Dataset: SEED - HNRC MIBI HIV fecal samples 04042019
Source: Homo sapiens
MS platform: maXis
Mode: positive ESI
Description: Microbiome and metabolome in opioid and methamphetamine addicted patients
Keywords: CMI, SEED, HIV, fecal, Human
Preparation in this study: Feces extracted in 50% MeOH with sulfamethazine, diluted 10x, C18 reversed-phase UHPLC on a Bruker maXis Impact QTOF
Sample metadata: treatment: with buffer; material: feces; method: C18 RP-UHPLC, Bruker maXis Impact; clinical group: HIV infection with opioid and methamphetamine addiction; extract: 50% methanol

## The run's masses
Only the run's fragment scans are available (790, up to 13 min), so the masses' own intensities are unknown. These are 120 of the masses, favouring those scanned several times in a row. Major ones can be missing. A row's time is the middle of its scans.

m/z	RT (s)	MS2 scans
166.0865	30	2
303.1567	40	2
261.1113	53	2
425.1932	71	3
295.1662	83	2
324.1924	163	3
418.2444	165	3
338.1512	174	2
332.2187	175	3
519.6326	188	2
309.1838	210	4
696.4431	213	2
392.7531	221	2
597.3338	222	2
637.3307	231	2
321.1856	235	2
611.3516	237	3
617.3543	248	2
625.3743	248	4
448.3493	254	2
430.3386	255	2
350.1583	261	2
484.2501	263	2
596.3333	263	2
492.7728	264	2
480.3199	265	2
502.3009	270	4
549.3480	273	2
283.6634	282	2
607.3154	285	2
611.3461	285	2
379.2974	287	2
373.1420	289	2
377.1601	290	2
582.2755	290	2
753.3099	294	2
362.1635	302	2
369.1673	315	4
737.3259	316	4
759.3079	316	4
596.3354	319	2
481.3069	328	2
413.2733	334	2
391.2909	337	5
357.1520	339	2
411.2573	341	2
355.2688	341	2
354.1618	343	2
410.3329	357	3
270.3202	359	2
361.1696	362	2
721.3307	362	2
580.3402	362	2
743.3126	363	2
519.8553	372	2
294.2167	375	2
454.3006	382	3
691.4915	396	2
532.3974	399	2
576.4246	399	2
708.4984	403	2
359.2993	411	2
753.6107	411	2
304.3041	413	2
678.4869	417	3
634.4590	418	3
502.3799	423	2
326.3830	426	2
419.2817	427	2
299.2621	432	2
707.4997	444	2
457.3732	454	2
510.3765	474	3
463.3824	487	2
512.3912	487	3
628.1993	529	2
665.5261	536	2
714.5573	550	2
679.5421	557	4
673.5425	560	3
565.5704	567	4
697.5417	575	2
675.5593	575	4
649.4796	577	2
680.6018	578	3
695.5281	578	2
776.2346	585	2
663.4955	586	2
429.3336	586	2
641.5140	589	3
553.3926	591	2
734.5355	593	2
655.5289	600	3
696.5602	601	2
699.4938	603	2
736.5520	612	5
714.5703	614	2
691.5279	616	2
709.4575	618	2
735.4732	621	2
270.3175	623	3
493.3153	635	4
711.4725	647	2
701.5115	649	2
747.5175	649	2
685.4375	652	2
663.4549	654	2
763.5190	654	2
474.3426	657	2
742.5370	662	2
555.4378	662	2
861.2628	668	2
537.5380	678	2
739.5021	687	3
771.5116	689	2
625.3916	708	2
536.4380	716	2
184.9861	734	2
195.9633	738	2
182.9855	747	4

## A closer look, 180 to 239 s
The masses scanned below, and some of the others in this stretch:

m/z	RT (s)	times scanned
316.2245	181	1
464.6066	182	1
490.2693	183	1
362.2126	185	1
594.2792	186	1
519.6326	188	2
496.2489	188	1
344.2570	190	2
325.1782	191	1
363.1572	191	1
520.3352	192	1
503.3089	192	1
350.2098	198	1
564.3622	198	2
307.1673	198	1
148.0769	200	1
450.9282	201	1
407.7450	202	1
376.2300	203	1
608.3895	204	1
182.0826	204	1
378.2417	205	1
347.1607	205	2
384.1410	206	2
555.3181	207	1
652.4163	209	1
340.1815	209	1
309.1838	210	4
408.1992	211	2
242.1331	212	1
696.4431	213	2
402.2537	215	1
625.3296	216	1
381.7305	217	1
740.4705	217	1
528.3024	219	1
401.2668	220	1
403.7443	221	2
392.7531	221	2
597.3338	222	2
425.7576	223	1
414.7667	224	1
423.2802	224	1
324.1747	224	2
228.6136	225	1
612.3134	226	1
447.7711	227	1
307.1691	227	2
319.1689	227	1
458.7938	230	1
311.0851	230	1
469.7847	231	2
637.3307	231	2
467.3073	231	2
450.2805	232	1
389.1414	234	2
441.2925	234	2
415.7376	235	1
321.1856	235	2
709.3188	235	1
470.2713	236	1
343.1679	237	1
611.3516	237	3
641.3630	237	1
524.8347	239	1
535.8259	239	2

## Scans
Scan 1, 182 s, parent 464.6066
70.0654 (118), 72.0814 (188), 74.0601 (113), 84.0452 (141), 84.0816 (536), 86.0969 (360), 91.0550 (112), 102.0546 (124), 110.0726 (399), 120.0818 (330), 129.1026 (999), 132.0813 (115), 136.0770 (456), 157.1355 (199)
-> Low-mass fragments fit 157.1355 C8H17N2O+, 132.0813 C9H10N+, 120.0818 C8H10N+, 102.0546 C4H8NO2+, 91.0550 C7H7+, 86.0969 C5H12N+, 84.0816 C5H10N+, 84.0452 C4H6NO+, 74.0601 C3H8NO+, 72.0814 C4H10N+, 70.0654 C4H8N+. No formula scored well. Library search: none.

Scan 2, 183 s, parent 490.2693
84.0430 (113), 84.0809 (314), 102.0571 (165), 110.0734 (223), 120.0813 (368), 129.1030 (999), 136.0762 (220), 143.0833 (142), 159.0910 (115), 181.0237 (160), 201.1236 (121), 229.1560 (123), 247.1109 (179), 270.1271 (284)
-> Low-mass fragments fit 120.0813 C8H10N+, 84.0809 C5H10N+. No formula scored well. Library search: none.

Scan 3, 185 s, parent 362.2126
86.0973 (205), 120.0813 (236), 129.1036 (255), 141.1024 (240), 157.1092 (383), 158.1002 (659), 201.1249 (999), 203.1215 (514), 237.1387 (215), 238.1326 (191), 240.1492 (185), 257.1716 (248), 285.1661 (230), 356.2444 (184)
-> Tentative composition C16H32N3O4S+. The call may need more than this one scan.
Annotated peaks: m/z 285.1661 C14H25N2O2S+ (loss of C2H7NO2); m/z 257.1716 C13H25N2OS+; m/z 240.1492 C15H18N3+; m/z 203.1215 C9H19N2OS+; m/z 201.1249 C9H17N2O3+; m/z 158.1002 C8H16NS+; m/z 141.1024 C7H13N2O+; m/z 129.1036 C6H13N2O+; m/z 120.0813 C8H10N+; m/z 86.0973 C5H12N+

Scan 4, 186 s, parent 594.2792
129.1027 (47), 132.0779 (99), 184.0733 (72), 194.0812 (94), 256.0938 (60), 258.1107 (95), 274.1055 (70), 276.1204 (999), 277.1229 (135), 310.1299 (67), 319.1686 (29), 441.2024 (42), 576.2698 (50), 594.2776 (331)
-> Candidate ion formulas, none certain: C26H44NO14+ 0.55. Under C26H44NO14+: fragments: 576.2698 C26H42NO13+, 310.1299 C15H20NO6+, 194.0812 C10H12NO3+. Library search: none.

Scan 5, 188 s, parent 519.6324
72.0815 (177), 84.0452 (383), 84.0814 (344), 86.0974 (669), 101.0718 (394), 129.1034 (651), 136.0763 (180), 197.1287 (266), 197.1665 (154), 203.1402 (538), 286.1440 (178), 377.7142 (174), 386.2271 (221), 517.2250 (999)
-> Low-mass fragments fit 101.0718 C4H9N2O+, 86.0974 C5H12N+, 84.0814 C5H10N+, 84.0452 C4H6NO+, 72.0815 C4H10N+. No formula scored well. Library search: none.

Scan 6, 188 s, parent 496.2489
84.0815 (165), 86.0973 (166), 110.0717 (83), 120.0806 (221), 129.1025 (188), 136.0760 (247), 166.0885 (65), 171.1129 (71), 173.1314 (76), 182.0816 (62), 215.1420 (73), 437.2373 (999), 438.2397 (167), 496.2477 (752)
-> Tentative composition C27H34N3O6+. This scan alone may not settle the call.

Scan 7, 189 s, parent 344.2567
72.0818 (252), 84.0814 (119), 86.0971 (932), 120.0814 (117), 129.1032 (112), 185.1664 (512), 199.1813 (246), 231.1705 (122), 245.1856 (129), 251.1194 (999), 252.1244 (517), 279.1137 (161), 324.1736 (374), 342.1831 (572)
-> Tentative composition C17H34N3O4+. This scan alone may not settle the call.

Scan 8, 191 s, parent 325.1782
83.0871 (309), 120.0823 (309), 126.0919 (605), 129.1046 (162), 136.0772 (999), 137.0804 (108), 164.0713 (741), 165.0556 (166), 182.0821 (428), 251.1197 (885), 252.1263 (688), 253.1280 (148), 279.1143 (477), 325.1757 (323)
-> Low-mass fragments fit 120.0823 C8H10N+, 83.0871 C6H11+. Candidate ion formulas, none certain: C16H25N2O5+ 0.08. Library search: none.

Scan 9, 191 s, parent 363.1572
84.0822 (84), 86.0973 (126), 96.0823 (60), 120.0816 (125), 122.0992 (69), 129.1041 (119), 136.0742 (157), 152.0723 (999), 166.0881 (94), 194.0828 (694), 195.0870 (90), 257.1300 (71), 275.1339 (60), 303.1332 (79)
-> Likely formula C18H22N2O6 ([M+H]+, ion C18H23N2O6+).
Annotated peaks: m/z 303.1332 C16H19N2O4+ (loss of C2H4O2); m/z 257.1300 C15H17N2O2+; m/z 194.0828 C10H12NO3+; m/z 166.0881 C9H12NO2+; m/z 152.0723 C8H10NO2+; m/z 129.1041 C6H13N2O+; m/z 120.0816 C8H10N+; m/z 96.0823 C6H10N+; m/z 86.0973 C5H12N+; m/z 84.0822 C5H10N+

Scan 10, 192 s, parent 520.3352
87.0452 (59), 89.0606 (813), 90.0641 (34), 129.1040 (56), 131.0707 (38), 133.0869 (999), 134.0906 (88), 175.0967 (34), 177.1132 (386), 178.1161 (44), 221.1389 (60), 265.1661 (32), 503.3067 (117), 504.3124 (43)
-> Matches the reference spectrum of undecaethylene glycol. Formula C22H46O12, ion [M+NH4]+, structure OCCOCCOCCOCCOCCOCCOCCOCCOCCOCCOCCO.
Annotated peaks: m/z 503.3067 C22H47O12+ (loss of NH3); m/z 221.1389 C10H21O5+ (piece *CCOCCOCCOCCOCCO); m/z 177.1132 C8H17O4+ (piece *CCOCCOCCOCCO); m/z 175.0967 C8H15O4+; m/z 133.0869 C6H13O3+ (piece *CCOCCOCCO); m/z 131.0707 C6H11O3+; m/z 89.0606 C4H9O2+ (piece *CCOCCO); m/z 87.0452 C4H7O2+

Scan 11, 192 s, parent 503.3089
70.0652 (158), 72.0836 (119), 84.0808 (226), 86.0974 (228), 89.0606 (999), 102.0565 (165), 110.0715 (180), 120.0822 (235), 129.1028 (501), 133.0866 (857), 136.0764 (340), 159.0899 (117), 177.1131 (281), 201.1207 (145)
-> Elutes with scan 10, and the two masses fit one molecule, C22H46O12, as [M+NH4]+ there and [M+H]+ here. Without that clue: Low-mass fragments fit 120.0822 C8H10N+, 102.0565 C4H8NO2+, 89.0606 C4H9O2+, 86.0974 C5H12N+, 84.0808 C5H10N+, 70.0652 C4H8N+. No formula scored well. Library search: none.

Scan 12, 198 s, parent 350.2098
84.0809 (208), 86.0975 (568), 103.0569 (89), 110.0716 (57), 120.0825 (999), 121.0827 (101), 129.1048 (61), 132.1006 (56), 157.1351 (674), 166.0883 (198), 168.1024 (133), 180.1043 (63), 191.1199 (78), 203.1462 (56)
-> Likely formula C18H27N3O4 ([M+H]+, ion C18H28N3O4+).
Annotated peaks: m/z 191.1199 C11H15N2O+; m/z 180.1043 C10H14NO2+; m/z 168.1024 C9H14NO2+; m/z 166.0883 C9H12NO2+; m/z 157.1351 C8H17N2O+; m/z 120.0825 C8H10N+; m/z 110.0716 C5H8N3+; m/z 86.0975 C5H12N+; m/z 84.0809 C5H10N+
Structure candidates for C18H27N3O4 [M+H]+, most likely first: Ala-Phe-Leu, CC(C)CC(NC(=O)C(Cc1ccccc1)NC(=O)C(C)N)C(=O)O: 16%; Ala-Phe-Ile, CCC(C)C(NC(=O)C(Cc1ccccc1)NC(=O)C(C)N)C(=O)O: 12%; something else: 72%

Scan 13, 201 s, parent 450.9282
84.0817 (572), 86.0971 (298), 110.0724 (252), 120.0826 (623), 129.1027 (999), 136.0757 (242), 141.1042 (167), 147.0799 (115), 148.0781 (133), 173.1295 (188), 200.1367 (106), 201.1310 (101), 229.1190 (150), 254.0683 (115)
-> Low-mass fragments fit 141.1042 C7H13N2O+, 86.0971 C5H12N+, 84.0817 C5H10N+. No formula scored well. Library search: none.

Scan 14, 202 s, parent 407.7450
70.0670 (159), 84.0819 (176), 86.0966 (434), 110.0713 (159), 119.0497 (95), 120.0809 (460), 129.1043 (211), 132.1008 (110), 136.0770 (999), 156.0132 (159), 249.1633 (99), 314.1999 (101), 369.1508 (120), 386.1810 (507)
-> Low-mass fragments fit 86.0966 C5H12N+, 84.0819 C5H10N+. No formula scored well. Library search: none.

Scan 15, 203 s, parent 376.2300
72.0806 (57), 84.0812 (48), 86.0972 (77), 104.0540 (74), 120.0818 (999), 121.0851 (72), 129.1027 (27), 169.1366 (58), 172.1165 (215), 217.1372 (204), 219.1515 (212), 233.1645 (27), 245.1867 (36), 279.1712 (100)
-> Low-mass fragments fit 120.0818 C8H10N+, 86.0972 C5H12N+, 72.0806 C4H10N+. No formula scored well. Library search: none.

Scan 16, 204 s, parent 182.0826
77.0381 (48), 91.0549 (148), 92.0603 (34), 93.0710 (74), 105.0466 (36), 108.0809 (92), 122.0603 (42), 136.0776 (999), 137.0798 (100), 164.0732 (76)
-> Likely formula C9H11NO3 ([M+H]+, ion C9H12NO3+).
Annotated peaks: m/z 136.0776 C8H10NO+ (loss of CH2O2); m/z 122.0603 C7H8NO+ (loss of C2H4O2); m/z 108.0809 C7H10N+ (loss of C2H2O3); m/z 93.0710 C7H9+ (loss of C2H3NO3); m/z 91.0549 C7H7+ (loss of C2H5NO3); m/z 77.0381 C6H5+

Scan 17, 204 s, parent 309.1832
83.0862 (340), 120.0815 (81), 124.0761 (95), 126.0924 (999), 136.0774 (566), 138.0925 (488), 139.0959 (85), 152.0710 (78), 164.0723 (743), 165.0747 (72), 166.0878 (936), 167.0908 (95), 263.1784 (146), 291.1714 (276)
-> Composition C16H25N2O4+; not identified further. This scan alone may not settle the call.
Annotated peaks: m/z 291.1714 C16H23N2O3+ (loss of H2O); m/z 263.1784 C15H23N2O2+ (loss of CH2O2); m/z 166.0878 C9H12NO2+; m/z 164.0723 C9H10NO2+; m/z 152.0710 C8H10NO2+; m/z 138.0925 C8H12NO+; m/z 136.0774 C8H10NO+; m/z 126.0924 C7H12NO+; m/z 124.0761 C7H10NO+; m/z 120.0815 C8H10N+; m/z 83.0862 C6H11+

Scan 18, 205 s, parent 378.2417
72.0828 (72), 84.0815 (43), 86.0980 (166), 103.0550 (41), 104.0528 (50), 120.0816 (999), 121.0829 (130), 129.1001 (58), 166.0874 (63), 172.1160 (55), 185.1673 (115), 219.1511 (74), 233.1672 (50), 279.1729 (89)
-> Likely formula C20H31N3O4 ([M+H]+, ion C20H32N3O4+).
Annotated peaks: m/z 279.1729 C15H23N2O3+ (loss of C5H9NO); m/z 233.1672 C14H21N2O+; m/z 219.1511 C13H19N2O+; m/z 185.1673 C10H21N2O+; m/z 166.0874 C9H12NO2+; m/z 120.0816 C8H10N+; m/z 103.0550 C8H7+; m/z 86.0980 C5H12N+; m/z 84.0815 C5H10N+
Structure candidates for C20H31N3O4 [M+H]+, most likely first: Val-Leu-Phe, CC(C)CC(NC(=O)C(N)C(C)C)C(=O)NC(Cc1ccccc1)C(=O)O: 19%; Val-Ile-Phe, CCC(C)C(NC(=O)C(N)C(C)C)C(=O)NC(Cc1ccccc1)C(=O)O: 8%; something else: 73%

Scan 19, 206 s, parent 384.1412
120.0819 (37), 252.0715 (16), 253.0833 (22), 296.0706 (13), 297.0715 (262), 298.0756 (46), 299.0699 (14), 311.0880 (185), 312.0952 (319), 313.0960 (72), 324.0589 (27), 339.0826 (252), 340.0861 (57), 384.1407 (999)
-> Losses from the precursor: C2H7N to 339.0826. Low-mass fragments fit 120.0819 C8H10N+. Candidate ion formulas, none certain: C16H22N3O8+ 0.21. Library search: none.

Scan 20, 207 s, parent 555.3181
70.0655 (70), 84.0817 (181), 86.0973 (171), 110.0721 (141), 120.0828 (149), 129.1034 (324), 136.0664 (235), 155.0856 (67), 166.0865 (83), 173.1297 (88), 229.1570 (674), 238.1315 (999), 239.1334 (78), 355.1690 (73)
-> Low-mass fragments fit 86.0973 C5H12N+, 84.0817 C5H10N+, 70.0655 C4H8N+. No formula scored well. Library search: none.

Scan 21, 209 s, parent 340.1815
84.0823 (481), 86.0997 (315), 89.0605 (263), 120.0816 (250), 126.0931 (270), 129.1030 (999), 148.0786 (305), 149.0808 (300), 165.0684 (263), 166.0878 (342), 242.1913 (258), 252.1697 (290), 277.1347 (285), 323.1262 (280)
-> Tentative composition C14H30NO6S+. This scan alone may not settle the call.

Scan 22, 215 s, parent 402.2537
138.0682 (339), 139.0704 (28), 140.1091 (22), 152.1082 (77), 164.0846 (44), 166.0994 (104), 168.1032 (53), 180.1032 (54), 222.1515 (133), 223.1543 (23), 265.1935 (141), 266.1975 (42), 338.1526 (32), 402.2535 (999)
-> [M+H]+ of C21H31N5O3; best candidate, uncertain: O=C1CC2(CCCC2)CC(=O)N1CCCCN1CCN(c2ncc(O)cn2)CC1. Likely class: Diazinanes.
Annotated peaks: m/z 402.2535 precursor; m/z 265.1935 C15H25N2O2+; m/z 222.1515 C13H20NO2+; m/z 180.1032 C10H14NO2+; m/z 168.1032 C9H14NO2+; m/z 152.1082 C9H14NO+; m/z 140.1091 C8H14NO+
Structure candidates for C21H31N5O3 [M+H]+, most likely first: O=C1CC2(CCCC2)CC(=O)N1CCCCN1CCN(c2ncc(O)cn2)CC1: 69%; something else: 31%

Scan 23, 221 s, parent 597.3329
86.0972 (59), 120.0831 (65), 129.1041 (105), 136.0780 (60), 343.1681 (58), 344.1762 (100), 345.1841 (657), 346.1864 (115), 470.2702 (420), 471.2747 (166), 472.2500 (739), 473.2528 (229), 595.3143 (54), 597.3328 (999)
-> Low-mass fragments fit 129.1041 C6H13N2O+, 86.0972 C5H12N+. No formula scored well. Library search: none.

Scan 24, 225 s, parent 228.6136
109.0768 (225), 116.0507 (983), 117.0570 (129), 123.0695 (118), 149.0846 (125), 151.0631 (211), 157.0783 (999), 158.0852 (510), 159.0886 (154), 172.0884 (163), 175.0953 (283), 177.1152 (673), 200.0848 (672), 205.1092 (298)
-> No formula scored well. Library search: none.

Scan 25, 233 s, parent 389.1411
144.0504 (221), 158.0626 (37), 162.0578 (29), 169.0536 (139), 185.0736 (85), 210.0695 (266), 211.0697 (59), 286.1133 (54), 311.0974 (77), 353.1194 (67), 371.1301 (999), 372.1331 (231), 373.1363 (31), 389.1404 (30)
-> Likely formula C20H16N6O3 ([M+H]+, ion C20H17N6O3+).
Annotated peaks: m/z 389.1404 precursor; m/z 371.1301 C20H15N6O2+ (loss of H2O); m/z 353.1194 C20H13N6O+ (loss of 2 H2O)

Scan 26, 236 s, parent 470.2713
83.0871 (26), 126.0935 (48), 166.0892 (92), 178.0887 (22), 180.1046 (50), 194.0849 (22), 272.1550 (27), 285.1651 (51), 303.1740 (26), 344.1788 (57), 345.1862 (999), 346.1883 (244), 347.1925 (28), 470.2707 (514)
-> Composition C31H36NO3+; not identified further. May be an in-source fragment.
Annotated peaks: m/z 470.2707 precursor; m/z 345.1862 C24H25O2+; m/z 285.1651 C22H21+

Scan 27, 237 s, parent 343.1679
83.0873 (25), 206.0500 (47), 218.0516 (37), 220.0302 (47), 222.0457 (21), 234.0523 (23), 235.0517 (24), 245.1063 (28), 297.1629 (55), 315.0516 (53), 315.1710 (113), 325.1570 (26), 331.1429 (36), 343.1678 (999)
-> Losses from the precursor: H2O to 325.1570, CH2O2 to 297.1629. Low-mass fragments fit 83.0873 C6H11+. No formula scored well. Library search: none.

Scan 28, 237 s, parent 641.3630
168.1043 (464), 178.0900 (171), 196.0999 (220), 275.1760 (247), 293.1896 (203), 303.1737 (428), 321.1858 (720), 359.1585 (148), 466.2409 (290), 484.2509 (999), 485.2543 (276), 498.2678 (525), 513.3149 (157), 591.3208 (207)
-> Possibly a dimer of the ion at 321.1858. No formula scored well. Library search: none.

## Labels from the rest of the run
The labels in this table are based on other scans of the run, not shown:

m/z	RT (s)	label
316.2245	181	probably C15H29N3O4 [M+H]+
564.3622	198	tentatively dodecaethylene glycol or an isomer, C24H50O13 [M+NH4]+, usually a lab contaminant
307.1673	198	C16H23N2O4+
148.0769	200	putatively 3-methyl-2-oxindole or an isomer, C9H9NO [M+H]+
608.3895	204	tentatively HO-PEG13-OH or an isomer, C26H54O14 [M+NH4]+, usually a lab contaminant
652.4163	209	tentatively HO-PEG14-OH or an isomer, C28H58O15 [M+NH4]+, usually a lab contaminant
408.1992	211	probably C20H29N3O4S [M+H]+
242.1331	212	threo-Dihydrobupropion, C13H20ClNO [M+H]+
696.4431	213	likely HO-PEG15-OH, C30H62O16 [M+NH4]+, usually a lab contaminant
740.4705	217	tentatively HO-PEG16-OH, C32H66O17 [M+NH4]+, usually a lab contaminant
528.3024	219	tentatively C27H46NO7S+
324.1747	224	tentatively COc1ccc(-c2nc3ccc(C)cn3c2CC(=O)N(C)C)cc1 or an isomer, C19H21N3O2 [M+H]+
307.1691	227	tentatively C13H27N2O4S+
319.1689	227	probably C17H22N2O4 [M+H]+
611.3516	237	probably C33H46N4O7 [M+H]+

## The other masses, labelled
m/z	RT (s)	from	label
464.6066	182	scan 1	unknown
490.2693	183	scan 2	unknown
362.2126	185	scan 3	tentatively C16H32N3O4S+
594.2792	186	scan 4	unknown
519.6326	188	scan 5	unknown
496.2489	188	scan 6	tentatively C27H34N3O6+
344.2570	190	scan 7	tentatively C17H34N3O4+
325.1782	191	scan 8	unknown
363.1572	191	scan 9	probably C18H22N2O6 [M+H]+
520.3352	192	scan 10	putatively undecaethylene glycol, C22H46O12 [M+NH4]+, usually a lab contaminant
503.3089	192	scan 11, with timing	probably [M+H]+ of the molecule that gives 520.3352 (putatively undecaethylene glycol), usually a lab contaminant
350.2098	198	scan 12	probably C18H27N3O4 [M+H]+
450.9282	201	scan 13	unknown
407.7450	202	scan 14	unknown
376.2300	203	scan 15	unknown
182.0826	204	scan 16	probably C9H11NO3 [M+H]+
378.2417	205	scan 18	probably C20H31N3O4 [M+H]+
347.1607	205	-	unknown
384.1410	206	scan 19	unknown
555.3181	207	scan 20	unknown
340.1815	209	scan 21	tentatively C14H30NO6S+
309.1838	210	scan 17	probably C16H25N2O4+
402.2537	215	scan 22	tentatively O=C1CC2(CCCC2)CC(=O)N1CCCCN1CCN(c2ncc(O)cn2)CC1, C21H31N5O3 [M+H]+
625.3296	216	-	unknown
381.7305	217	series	likely an ethoxylated polymer, in a series with steps of C2H4O
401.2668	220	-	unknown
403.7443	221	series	likely an ethoxylated polymer, in a series with steps of C2H4O
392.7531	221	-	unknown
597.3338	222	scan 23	unknown
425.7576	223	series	likely an ethoxylated polymer, in a series with steps of C2H4O
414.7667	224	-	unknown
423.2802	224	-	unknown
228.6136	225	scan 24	unknown
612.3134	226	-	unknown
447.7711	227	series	likely an ethoxylated polymer, in a series with steps of C2H4O
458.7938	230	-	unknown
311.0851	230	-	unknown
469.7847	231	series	likely an ethoxylated polymer, in a series with steps of C2H4O
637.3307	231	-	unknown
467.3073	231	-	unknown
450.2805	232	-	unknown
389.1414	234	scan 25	probably C20H16N6O3 [M+H]+
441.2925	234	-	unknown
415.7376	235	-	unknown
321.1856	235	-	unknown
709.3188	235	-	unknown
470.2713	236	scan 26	probably C31H36NO3+
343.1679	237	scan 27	unknown
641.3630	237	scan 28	unknown
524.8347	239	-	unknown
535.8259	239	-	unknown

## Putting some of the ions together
- At 192 s, 2 masses probably come from one molecule, putatively undecaethylene glycol (C22H46O12), usually a lab contaminant: 520.3352 [M+NH4]+ and 503.3089 [M+H]+.